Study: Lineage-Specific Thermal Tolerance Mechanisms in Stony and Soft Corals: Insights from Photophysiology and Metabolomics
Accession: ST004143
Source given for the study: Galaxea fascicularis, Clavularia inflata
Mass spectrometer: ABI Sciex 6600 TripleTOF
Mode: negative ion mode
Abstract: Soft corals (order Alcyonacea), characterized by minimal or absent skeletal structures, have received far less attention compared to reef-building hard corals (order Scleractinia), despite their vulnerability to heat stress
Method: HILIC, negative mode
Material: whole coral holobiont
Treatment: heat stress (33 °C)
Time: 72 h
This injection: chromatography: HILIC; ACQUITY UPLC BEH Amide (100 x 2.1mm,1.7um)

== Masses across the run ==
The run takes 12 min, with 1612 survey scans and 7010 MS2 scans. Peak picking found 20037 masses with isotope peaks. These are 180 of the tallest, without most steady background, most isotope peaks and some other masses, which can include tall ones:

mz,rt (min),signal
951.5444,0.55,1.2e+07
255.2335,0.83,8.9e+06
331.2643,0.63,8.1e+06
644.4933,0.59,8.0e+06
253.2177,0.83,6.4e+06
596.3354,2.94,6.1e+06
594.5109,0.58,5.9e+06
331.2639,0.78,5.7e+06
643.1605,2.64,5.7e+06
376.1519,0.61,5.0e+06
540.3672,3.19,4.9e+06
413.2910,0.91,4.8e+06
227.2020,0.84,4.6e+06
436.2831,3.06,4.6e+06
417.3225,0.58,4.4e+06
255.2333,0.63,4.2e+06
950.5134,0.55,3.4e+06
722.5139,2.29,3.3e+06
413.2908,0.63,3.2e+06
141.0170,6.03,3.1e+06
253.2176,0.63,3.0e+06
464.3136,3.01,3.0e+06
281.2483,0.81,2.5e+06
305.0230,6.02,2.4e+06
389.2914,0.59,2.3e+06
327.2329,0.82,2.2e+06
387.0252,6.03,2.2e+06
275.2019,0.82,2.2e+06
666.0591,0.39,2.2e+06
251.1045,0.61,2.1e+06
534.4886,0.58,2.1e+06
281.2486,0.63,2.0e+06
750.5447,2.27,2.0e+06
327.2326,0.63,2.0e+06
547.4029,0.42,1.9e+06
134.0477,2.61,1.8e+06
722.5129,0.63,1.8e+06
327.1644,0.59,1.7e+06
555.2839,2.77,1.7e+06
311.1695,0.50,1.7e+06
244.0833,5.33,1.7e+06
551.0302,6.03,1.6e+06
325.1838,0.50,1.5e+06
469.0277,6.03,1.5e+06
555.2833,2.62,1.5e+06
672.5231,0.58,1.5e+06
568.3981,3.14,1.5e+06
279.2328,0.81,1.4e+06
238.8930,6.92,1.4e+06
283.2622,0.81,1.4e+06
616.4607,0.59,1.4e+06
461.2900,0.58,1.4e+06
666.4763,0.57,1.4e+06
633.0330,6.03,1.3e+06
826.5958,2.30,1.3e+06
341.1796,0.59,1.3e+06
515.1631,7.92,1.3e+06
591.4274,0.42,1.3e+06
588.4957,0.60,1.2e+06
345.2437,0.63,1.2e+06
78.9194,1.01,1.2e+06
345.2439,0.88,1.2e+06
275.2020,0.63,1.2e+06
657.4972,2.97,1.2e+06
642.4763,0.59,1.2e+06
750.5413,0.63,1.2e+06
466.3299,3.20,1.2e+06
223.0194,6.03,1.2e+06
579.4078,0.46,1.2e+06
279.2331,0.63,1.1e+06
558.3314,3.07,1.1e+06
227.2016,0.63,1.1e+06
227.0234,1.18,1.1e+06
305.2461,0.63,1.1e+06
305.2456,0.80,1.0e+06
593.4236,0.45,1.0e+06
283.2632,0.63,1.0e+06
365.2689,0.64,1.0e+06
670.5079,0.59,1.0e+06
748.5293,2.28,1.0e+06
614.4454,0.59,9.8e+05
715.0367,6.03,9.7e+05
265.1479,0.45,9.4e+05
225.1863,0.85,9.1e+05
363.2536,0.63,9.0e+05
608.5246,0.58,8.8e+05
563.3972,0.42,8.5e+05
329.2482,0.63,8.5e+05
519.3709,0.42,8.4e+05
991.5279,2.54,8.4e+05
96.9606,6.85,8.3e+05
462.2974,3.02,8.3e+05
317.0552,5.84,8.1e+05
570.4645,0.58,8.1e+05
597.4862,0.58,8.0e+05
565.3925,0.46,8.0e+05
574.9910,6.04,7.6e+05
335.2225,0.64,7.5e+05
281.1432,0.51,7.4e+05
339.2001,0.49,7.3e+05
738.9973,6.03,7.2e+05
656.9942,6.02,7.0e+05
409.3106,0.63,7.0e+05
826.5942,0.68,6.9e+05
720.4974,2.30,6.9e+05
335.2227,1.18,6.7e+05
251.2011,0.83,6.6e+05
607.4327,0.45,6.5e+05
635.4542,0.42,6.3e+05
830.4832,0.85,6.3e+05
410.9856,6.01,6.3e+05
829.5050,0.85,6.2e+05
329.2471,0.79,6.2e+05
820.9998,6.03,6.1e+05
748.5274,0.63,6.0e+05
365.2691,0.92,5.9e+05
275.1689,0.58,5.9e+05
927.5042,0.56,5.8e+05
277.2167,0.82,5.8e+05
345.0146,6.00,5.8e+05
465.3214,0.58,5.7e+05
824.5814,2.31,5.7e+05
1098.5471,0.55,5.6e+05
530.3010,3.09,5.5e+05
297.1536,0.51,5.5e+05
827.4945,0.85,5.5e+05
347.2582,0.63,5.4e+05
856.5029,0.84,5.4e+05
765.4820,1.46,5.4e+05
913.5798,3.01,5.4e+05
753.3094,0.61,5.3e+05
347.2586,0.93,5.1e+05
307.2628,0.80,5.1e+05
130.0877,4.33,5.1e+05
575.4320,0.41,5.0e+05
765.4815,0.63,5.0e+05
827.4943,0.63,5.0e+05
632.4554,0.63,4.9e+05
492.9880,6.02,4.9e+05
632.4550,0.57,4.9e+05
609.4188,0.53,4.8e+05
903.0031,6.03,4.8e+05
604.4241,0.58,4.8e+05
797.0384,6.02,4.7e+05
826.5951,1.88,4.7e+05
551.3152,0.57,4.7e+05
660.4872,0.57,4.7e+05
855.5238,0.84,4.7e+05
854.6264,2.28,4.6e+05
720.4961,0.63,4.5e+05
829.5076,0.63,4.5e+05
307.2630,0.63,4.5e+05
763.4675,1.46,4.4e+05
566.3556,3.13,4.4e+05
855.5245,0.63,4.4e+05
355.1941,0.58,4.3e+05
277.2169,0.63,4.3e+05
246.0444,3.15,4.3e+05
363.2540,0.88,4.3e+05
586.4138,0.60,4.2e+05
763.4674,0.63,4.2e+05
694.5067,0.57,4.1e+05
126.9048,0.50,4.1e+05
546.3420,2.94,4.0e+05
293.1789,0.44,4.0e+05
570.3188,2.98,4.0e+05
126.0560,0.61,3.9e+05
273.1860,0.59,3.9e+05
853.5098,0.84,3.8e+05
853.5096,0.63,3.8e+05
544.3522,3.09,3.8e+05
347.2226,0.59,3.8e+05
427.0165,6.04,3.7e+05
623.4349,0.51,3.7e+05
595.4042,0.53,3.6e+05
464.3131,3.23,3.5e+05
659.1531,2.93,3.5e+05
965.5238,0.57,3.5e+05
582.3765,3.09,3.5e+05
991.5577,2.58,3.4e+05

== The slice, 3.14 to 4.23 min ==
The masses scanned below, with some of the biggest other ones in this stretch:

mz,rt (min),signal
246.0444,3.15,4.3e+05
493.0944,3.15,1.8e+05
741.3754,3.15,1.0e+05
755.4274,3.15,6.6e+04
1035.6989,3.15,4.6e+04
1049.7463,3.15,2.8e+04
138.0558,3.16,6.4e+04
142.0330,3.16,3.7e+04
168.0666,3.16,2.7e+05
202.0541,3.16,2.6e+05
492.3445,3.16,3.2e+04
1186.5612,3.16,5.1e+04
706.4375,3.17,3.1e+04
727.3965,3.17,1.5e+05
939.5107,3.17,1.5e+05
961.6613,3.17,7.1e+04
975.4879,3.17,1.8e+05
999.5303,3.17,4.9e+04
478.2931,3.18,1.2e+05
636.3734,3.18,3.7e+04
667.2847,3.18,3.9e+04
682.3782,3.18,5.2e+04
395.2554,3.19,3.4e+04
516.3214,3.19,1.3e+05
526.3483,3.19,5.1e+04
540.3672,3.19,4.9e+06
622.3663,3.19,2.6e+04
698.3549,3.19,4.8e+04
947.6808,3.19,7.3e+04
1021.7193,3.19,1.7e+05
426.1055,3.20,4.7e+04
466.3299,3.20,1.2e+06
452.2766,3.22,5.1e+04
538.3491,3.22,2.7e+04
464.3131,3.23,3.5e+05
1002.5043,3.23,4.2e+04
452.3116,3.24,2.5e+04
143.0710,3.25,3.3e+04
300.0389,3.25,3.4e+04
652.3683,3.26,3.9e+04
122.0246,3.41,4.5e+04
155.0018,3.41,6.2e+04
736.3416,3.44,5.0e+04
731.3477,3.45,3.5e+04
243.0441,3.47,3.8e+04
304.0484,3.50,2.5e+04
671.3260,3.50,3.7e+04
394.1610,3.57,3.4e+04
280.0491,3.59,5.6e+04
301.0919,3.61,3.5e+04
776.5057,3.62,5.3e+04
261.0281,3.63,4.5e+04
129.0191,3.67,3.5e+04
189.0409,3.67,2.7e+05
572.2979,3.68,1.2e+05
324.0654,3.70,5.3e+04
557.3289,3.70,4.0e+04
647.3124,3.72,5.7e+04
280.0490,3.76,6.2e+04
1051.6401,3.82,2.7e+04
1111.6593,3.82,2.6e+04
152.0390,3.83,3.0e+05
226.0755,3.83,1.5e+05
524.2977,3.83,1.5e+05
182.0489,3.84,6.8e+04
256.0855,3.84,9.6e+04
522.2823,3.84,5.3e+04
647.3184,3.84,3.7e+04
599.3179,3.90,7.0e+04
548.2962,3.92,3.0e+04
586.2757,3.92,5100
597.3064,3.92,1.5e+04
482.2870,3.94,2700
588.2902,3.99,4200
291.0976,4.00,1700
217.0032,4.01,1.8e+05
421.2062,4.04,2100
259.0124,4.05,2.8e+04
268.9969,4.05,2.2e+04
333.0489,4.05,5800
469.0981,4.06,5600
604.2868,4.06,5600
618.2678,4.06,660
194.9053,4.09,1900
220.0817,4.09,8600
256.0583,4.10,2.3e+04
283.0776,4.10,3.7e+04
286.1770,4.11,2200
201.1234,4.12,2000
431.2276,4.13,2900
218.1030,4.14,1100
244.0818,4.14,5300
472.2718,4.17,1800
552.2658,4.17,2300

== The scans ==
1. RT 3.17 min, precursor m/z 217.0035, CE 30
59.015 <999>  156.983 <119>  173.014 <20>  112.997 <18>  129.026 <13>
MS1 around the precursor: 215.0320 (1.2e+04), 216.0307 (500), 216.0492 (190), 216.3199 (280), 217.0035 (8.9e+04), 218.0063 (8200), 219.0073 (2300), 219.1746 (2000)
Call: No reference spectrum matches. Tentative formulas, best first: C5H5N4O4S- 0.55. The first would be C5H6N4O4S as [M-H]-. Losses from the precursor: C2H4O2 to 156.983. Small ions: 59.015 C2H3O2-.

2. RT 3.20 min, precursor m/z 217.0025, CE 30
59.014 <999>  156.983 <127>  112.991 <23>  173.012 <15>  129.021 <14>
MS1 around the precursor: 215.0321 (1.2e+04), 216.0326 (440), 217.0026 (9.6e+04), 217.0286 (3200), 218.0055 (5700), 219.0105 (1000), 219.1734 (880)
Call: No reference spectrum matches. Tentative formulas, best first: C4H11O6P2- 0.43; C5H5N4O4S- 0.16. Small ions: 59.014 C2H3O2-.

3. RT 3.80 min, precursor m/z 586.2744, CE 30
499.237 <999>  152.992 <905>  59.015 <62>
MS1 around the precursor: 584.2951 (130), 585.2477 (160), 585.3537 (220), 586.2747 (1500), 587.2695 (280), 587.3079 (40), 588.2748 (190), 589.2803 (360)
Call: Ion formula probably C28H45NO10P-. A better scan would help confirm this.

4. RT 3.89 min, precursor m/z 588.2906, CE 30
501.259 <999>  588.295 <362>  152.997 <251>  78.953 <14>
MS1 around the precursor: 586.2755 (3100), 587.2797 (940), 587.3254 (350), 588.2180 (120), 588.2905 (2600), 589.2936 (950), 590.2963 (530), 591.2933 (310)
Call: Ion formula probably C28H47NO10P-. Another ion of the same compound would help confirm this.

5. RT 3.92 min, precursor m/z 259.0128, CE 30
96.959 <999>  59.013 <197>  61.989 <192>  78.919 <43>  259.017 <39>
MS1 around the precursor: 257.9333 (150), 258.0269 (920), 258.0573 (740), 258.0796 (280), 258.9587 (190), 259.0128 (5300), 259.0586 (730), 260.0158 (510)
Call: Ion formula C6H11O9S-; adduct and structure open. A better scan would help confirm this. Confidence 0.97.
Peak formulas, by exact mass: 96.959: HO4S- (loss of C6H10O5); 59.013: C2H3O2- (loss of C4H8O7S)

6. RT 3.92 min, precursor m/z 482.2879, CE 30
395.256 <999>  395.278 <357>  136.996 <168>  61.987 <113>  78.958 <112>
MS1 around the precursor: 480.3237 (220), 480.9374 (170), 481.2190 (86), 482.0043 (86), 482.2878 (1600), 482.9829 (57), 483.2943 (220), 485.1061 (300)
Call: Ion formula probably C22H45NO8P-. Confidence 0.82. Likely class: Glycerophospholipids.
Peak formulas, by exact mass: 395.256: C19H40O6P- (loss of C3H5NO2); 78.958: O3P-

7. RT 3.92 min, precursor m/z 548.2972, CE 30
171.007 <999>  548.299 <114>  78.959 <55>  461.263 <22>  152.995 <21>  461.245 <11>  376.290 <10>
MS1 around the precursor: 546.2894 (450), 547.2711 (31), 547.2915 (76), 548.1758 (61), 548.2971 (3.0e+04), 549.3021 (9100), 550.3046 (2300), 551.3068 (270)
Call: A weak lead: LPS 20:2, C26H48NO9P, [M-H]-. Confidence 0.67.
Peak formulas, by exact mass: 548.299: precursor; 171.007: C3H8O6P-; 78.959: O3P-

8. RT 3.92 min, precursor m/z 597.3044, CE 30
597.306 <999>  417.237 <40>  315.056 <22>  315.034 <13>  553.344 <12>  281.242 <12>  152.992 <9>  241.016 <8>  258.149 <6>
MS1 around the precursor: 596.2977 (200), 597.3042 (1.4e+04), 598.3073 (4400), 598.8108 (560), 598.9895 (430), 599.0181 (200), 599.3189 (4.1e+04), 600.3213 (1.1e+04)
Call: Ion formula C27H50O12P-; adduct and structure open.

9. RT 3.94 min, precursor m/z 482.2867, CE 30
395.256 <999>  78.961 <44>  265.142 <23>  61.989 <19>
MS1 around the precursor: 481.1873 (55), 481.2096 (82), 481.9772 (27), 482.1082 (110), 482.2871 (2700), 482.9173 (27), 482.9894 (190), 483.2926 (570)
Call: A weak lead: LPS O-16:0, C22H46NO8P, [M-H]-. A better scan would help confirm this. Confidence 0.66.
Peak formulas, by exact mass: 395.256: C19H40O6P- (loss of C3H5NO2)

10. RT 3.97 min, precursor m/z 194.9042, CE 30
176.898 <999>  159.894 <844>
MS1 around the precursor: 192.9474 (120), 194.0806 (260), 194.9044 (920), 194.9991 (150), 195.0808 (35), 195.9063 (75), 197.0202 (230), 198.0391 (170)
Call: Likely inorganic or metal-containing ion. Confidence 0.80.

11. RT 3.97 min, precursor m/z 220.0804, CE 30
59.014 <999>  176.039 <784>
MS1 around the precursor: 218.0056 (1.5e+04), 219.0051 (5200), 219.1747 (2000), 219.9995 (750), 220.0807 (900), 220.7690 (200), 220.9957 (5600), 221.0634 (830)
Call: C8H14NO6-; most likely C8H15NO6 as [M-H]-. No structure assigned. A better scan would help confirm this. Confidence 0.79. The spectrum may be mixed.
Candidates for C8H15NO6 [M-H]-, with the chance of each: N-Acetyl-D-Mannosamine, CC(=O)NC(C=O)C(O)C(O)C(O)CO 28%; none of these 72%
Peak formulas, by exact mass: 59.014: C2H3O2- (loss of C6H11NO4)

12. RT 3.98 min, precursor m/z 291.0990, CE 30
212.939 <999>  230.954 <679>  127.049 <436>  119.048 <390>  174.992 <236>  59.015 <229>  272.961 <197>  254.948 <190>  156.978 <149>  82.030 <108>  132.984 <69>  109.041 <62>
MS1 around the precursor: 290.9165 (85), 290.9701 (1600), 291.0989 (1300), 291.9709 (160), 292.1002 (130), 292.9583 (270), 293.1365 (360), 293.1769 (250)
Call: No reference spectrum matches. Formula: undetermined. Small ions: 82.030 C4H4NO-, 59.015 C2H3O2-. The spectrum may be mixed.

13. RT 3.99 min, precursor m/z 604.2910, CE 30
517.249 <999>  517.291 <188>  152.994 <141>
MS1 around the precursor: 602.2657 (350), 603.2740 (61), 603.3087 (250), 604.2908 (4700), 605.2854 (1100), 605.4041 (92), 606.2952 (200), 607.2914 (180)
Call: Ion formula probably C28H47NO11P-. Another ion of the same compound would help confirm this.

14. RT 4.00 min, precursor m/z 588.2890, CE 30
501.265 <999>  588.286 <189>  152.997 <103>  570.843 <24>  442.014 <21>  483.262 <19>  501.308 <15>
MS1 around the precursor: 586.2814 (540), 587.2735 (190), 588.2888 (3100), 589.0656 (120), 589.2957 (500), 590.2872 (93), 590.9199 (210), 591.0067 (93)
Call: Ion formula probably C28H47NO10P-. A better scan would help confirm this.

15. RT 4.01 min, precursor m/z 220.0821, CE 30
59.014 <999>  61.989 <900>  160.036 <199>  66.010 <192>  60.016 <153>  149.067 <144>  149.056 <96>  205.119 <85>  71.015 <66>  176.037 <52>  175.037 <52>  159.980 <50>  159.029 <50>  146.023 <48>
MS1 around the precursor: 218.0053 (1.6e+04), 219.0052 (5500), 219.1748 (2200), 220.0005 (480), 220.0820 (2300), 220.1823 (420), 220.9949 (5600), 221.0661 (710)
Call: Ion formula C8H14NO6-; adduct and structure open. Confidence 0.95.
Peak formulas, by exact mass: 159.029: C6H7O5- (loss of C2H7NO); 66.010: C4H2O-•; 59.014: C2H3O2- (loss of C6H11NO4)

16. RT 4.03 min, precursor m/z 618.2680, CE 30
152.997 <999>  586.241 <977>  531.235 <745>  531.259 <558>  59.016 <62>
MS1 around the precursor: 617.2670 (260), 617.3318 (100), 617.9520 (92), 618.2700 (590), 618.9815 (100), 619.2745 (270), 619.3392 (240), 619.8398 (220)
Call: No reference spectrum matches. Tentative formulas, best first: C28H45NO12P- 0.39. Losses from the precursor: CH4O to 586.241.

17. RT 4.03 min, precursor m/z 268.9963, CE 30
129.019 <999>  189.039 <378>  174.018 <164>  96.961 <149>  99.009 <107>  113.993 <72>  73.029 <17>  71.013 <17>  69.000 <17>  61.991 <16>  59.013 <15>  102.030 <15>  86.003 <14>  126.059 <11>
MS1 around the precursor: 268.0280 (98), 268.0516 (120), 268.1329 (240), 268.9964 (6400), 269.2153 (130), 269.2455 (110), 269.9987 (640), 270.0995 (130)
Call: C7H9O9S-; most likely C7H10O9S as [M-H]-. No structure assigned. Confidence 0.74.
Candidates for C7H10O9S [M-H]-, with the chance of each: COC1=C(OS(=O)(=O)O)C(=O)OC1C(O)CO (in silico) 13%; COC1=C(OS(=O)(=O)O)C(C(O)CO)OC1=O (in silico) 8%; none of these 79%
Peak formulas, by exact mass: 174.018: C6H6O6-•; 129.019: C5H5O4- (loss of C2H4O5S); 99.009: C4H3O3- (loss of C3H6O6S); 96.961: HO4S- (loss of C7H8O5)

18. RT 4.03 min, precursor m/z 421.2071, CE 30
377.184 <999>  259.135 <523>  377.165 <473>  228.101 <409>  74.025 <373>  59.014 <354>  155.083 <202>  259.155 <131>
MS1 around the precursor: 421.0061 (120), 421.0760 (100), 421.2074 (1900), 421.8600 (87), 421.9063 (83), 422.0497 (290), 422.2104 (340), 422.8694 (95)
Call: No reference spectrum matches. Formula: undetermined. Losses from the precursor: C6H10O5 to 259.155. Small ions: 74.025 C2H4NO2-, 59.014 C2H3O2-.

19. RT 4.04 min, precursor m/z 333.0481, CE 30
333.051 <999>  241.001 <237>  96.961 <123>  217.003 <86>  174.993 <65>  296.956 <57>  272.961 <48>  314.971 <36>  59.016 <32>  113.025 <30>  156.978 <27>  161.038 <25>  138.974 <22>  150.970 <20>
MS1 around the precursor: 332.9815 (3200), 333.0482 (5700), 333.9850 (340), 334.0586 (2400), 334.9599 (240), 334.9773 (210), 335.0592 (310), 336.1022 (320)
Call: Ion formula probably C9H17O11S-. Confidence 0.69.
Candidates for C9H18O11S [M-H]-, with the chance of each: O=S(=O)(O)C1(O)C(O)C(CO)OC(OCC(O)CO)C1O 6%; O=S(=O)(O)OC1C(O)C(CO)OC(OCC(O)CO)C1O (in silico) 6%; O=S(=O)(O)OC1C(O)C(CO)OC(OC(CO)CO)C1O (in silico) 5%; none of these 83%
Peak formulas, by exact mass: 333.051: precursor; 241.001: C6H9O8S- (loss of C3H8O3); 217.003: C4H9O8S- (loss of C5H8O3); 174.993: C2H7O7S- (loss of C7H10O4); 150.970: C3H3O5S- (loss of C6H14O6); 113.025: C5H5O3-; 96.961: HO4S-

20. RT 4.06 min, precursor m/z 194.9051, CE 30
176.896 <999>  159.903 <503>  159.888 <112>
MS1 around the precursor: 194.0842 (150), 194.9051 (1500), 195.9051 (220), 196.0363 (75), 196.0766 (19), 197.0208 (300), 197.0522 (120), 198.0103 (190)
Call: Likely inorganic or metal-containing ion. A better scan would help confirm this. Confidence 0.78.

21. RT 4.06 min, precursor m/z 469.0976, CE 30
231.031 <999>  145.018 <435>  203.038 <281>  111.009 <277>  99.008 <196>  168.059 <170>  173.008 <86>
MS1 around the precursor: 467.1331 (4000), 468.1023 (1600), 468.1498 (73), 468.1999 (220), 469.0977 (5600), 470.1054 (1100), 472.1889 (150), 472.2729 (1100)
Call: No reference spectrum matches. Tentative formulas, best first: C19H22N2O10P- 0.14. Small ions: 111.009 C5H3O3-.

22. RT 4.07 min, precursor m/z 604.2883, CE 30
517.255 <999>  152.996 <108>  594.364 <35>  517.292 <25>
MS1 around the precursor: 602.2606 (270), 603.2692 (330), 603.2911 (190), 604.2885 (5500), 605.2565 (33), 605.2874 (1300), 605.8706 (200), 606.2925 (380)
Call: C28H47NO11P-; most likely C28H48NO11P as [M-H]-. No structure assigned. Confidence 0.80. Likely class: Glycerophospholipids.
Candidates for C28H48NO11P [M-H]-, with the chance of each: CCCCCc1oc(CCCCCCCCC(=O)OC(COC(C)=O)COP(=O)(O)OCC(N)C(=O)O)c(C)c1C (in silico) 5%; CCCCCc1oc(CCCCCCCCC(=O)OCC(COP(=O)(O)OCC(N)C(=O)O)OC(C)=O)c(C)c1C (in silico) 5%; CCCc1oc(CCCCCCCCCCC(=O)OCC(COP(=O)(O)OCC(N)C(=O)O)OC(C)=O)c(C)c1C (in silico) 3%; none of these 87%
Peak formulas, by exact mass: 517.255: C25H42O9P- (loss of C3H5NO2); 152.996: C3H6O5P-

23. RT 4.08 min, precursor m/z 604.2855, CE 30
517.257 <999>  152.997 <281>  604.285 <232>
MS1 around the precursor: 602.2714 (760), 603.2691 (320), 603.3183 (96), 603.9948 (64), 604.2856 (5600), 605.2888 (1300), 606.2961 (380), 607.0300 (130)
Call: Ion formula probably C28H47NO11P-. Another ion of the same compound would help confirm this. Confidence 0.71.
Peak formulas, by exact mass: 604.285: precursor; 517.257: C25H42O9P- (loss of C3H5NO2); 152.997: C3H6O5P-

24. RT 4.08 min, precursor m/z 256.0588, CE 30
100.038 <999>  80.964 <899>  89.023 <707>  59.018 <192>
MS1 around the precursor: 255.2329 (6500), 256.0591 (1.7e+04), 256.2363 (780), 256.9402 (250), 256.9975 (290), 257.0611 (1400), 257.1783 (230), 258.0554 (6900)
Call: Elutes with scan 11, and together they fit one molecule, C8H15NO6, as [M-H]- there and [M+Cl]- here. The ion is then C8H15ClNO6-.

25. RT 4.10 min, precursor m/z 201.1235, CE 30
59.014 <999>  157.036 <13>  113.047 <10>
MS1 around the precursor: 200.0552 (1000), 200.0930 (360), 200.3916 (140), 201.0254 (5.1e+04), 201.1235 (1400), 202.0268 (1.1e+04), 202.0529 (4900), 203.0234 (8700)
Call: Ion formula C9H17N2O3-; adduct and structure open. A better scan would help confirm this. Confidence 0.95. The spectrum may be mixed.
Peak formulas, by exact mass: 59.014: C2H3O2- (loss of C7H14N2O)

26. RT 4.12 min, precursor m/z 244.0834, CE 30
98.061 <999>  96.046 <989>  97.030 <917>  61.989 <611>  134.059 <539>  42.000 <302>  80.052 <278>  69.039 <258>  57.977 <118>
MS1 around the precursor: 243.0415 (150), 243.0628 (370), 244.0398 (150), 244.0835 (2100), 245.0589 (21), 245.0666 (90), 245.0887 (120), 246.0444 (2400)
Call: Ion formula C10H14NO6-; adduct and structure open. A better scan would help confirm this. Confidence 0.91.
Peak formulas, by exact mass: 98.061: C5H8NO- (loss of C5H6O5); 97.030: C5H5O2- (loss of C5H9NO4); 96.046: C5H6NO- (loss of C5H8O5); 42.000: CNO-

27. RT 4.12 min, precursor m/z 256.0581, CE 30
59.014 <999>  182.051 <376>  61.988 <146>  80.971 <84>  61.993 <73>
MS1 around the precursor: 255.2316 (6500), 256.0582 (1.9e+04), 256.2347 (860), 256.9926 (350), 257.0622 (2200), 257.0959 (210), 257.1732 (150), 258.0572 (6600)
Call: Elutes with scan 11, and the two masses fit one molecule, C8H15NO6, as [M-H]- there and [M+Cl]- here. The ion is then C8H15ClNO6-.
Peak formulas, by exact mass: 59.014: C2H3O2- (loss of C6H12ClNO4)

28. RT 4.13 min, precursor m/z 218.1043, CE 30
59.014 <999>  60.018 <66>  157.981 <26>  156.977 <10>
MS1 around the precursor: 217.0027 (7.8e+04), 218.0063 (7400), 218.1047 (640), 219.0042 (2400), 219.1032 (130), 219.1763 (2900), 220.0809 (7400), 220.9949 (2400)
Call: Ion formula C9H16NO5-; adduct and structure open. Confidence 0.98.
Peak formulas, by exact mass: 59.014: C2H3O2- (loss of C7H13NO3)

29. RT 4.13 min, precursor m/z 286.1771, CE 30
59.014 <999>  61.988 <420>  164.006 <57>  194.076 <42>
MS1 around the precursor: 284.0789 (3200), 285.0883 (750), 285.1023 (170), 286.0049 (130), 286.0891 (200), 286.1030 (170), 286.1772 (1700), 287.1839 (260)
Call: Ion formula probably C13H24N3O4-. Confidence 0.89.
Peak formulas, by exact mass: 59.014: C2H3O2-

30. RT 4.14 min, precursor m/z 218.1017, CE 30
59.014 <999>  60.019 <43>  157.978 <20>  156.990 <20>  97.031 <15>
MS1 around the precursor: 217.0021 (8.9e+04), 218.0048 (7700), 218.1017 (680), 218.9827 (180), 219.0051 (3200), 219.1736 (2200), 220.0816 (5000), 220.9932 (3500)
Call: Ion formula C9H16NO5-; adduct and structure open. Confidence 0.98.
Peak formulas, by exact mass: 59.014: C2H3O2- (loss of C7H13NO3)

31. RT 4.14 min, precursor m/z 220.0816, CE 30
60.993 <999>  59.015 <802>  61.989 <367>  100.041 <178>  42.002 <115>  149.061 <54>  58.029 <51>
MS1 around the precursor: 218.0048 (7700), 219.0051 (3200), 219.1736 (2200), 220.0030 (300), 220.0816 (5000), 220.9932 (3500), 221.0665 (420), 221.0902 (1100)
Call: Ion formula C8H14NO6-; adduct and structure open. Confidence 1.00. Likely class: Organooxygen compounds.
Peak formulas, by exact mass: 100.041: C4H6NO2- (loss of C4H8O4); 60.993: CHO3- (loss of C7H13NO3); 59.015: C2H3O2- (loss of C6H11NO4)

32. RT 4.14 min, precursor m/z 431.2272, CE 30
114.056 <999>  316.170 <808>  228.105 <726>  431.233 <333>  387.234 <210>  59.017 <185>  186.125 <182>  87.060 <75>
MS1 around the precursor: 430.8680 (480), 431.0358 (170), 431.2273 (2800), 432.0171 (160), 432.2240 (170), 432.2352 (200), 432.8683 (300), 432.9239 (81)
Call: C22H31N4O5-; most likely C22H32N4O5 as [M-H]-. No structure assigned. Confidence 0.98. Likely class: Polypeptides.
Candidates for C22H32N4O5 [M-H]-, with the chance of each: CC(N)C(=O)NC(C(=O)NC(Cc1ccccc1)C(=O)N1CCCC1C(=O)O)C(C)C (in silico) 8%; CC(N)C(=O)NC(Cc1ccccc1)C(=O)NC(C(=O)N1CCCC1C(=O)O)C(C)C (in silico) 8%; none of these 84%
Peak formulas, by exact mass: 431.233: precursor; 186.125: C8H16N3O2-; 114.056: C5H8NO2-

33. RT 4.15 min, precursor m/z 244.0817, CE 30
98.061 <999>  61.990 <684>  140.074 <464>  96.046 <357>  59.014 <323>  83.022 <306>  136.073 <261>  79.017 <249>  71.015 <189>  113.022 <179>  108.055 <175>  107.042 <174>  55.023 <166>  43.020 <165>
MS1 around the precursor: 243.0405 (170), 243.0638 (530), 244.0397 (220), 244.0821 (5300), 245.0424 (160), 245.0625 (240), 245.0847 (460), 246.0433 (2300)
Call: Ion formula C10H14NO6-; adduct and structure open. A better scan would help confirm this.

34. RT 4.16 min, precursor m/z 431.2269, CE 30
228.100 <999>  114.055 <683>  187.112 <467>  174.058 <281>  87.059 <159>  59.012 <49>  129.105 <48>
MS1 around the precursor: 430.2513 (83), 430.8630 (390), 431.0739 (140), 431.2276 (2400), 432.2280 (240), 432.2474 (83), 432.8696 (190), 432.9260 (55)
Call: C22H31N4O5-; most likely C22H32N4O5 as [M-H]-. No structure assigned. Confidence 0.91. Likely class: Polypeptides.
Candidates for C22H32N4O5 [M-H]-, with the chance of each: CC(N)C(=O)NC(C(=O)NC(Cc1ccccc1)C(=O)N1CCCC1C(=O)O)C(C)C (in silico) 8%; CC(N)C(=O)NC(Cc1ccccc1)C(=O)NC(C(=O)N1CCCC1C(=O)O)C(C)C (in silico) 8%; none of these 84%
Peak formulas, by exact mass: 228.100: C9H14N3O4-; 187.112: C13H15O-; 114.055: C5H8NO2-

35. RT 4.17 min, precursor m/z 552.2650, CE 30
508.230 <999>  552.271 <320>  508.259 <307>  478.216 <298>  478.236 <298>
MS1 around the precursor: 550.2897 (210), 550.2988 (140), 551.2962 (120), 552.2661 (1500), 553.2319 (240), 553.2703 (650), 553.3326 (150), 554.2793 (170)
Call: C25H38N5O9-; most likely C25H39N5O9 as [M-H]-. No structure assigned. A better scan would help confirm this. Confidence 0.71.
Peak formulas, by exact mass: 552.271: precursor; 508.230: C24H34N3O9- (loss of CH4N2); 478.216: C23H32N3O8- (loss of C2H6N2O)

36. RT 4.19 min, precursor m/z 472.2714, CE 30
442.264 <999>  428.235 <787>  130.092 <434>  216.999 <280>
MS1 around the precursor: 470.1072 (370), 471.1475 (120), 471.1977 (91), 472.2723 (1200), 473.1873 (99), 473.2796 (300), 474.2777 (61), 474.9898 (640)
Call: Ion formula probably C28H34N5O2-. Confidence 0.51.
Peak formulas, by exact mass: 442.264: C27H32N5O- (loss of CH2O); 428.235: C27H30N3O2- (loss of CH4N2)

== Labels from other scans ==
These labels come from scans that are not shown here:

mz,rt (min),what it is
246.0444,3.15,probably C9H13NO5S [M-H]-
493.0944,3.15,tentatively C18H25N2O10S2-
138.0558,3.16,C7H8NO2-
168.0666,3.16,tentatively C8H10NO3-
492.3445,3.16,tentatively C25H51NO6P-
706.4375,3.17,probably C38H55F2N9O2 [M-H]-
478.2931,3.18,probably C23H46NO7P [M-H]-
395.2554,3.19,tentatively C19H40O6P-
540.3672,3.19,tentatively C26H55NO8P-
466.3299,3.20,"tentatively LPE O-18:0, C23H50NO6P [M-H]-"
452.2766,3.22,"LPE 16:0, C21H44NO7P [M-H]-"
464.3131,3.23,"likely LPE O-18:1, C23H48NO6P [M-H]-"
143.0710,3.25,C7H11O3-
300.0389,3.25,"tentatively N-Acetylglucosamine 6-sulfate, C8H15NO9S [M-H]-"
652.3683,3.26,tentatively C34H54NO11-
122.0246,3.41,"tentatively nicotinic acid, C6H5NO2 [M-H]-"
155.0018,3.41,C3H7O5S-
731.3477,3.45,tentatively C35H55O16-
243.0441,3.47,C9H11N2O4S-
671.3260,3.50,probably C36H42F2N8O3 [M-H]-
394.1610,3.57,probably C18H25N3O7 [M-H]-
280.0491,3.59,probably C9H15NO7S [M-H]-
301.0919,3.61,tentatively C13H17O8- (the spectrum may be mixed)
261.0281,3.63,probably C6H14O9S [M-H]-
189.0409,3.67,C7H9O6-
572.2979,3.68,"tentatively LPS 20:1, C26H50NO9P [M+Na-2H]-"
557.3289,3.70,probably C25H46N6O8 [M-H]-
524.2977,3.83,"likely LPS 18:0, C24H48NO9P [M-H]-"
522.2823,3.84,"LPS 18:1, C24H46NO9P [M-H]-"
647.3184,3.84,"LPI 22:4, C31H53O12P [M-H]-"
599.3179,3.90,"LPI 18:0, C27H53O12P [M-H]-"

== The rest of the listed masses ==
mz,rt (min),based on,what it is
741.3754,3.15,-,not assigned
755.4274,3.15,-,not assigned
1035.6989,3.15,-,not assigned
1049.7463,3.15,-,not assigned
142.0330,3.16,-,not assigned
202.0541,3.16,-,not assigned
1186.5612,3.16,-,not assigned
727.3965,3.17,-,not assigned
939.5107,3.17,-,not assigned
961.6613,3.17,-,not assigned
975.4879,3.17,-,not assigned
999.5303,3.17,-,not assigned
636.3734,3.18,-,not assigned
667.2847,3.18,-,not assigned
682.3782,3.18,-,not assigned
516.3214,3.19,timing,probably [M+Cl]- of the molecule that gives 540.3672 (tentatively C24H52NO6P)
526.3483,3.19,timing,probably [M+CH3COO]- of the molecule that gives 466.3299 (tentatively LPE O-18:0)
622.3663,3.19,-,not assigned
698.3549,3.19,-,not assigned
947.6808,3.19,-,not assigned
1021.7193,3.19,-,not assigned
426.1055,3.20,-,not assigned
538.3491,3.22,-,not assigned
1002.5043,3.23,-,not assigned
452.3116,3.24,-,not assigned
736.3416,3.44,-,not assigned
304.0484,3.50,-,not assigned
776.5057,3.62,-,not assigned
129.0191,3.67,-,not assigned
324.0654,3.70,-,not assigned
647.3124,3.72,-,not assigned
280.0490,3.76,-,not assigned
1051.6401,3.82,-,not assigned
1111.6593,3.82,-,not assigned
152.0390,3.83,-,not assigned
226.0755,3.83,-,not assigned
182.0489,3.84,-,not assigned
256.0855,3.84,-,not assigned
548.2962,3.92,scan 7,"tentatively LPS 20:2, C26H48NO9P [M-H]-"
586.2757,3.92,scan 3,tentatively C28H45NO10P-
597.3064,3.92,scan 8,probably C27H50O12P-
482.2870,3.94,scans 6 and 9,"tentatively LPS O-16:0, C22H46NO8P [M-H]-"
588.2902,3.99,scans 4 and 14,tentatively C28H47NO10P-
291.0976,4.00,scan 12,not assigned
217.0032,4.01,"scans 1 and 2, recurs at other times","not assigned (perhaps background, or a peak's tail)"
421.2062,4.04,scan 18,not assigned
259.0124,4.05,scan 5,probably C6H11O9S-
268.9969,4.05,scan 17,probably C7H10O9S [M-H]-
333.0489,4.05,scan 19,tentatively C9H17O11S-
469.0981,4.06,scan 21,not assigned
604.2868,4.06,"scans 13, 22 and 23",probably C28H48NO11P [M-H]-
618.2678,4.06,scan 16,not assigned
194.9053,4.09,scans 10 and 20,probably an inorganic or metal-containing ion
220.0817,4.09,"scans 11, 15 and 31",probably C8H15NO6 [M-H]- (the spectrum may be mixed)
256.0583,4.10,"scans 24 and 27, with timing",probably [M+Cl]- of the molecule that gives 220.0817 (C8H15NO6)
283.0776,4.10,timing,probably [M+NO3]- of the molecule that gives 220.0817 (C8H15NO6)
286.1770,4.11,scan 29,tentatively C13H24N3O4-
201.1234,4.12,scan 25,probably C9H17N2O3- (the spectrum may be mixed)
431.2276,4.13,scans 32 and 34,probably C22H32N4O5 [M-H]-
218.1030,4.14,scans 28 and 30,C9H16NO5-
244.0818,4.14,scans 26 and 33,probably C10H14NO6-
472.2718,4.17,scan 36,tentatively C28H34N5O2-
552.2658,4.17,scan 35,probably C25H39N5O9 [M-H]-

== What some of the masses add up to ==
- At 3.19 min, 2 masses probably come from one molecule, C24H52NO6P: 540.3672 [M+CH3COO]- and 516.3214 [M+Cl]-.
- At 3.20 min, 2 masses probably come from one molecule, tentatively LPE O-18:0 (C23H50NO6P): 466.3299 [M-H]- and 526.3483 [M+CH3COO]-.
- At 4.09 min, 3 masses probably come from one molecule, C8H15NO6: 220.0817 [M-H]-, 256.0583 [M+Cl]- and 283.0776 [M+NO3]-.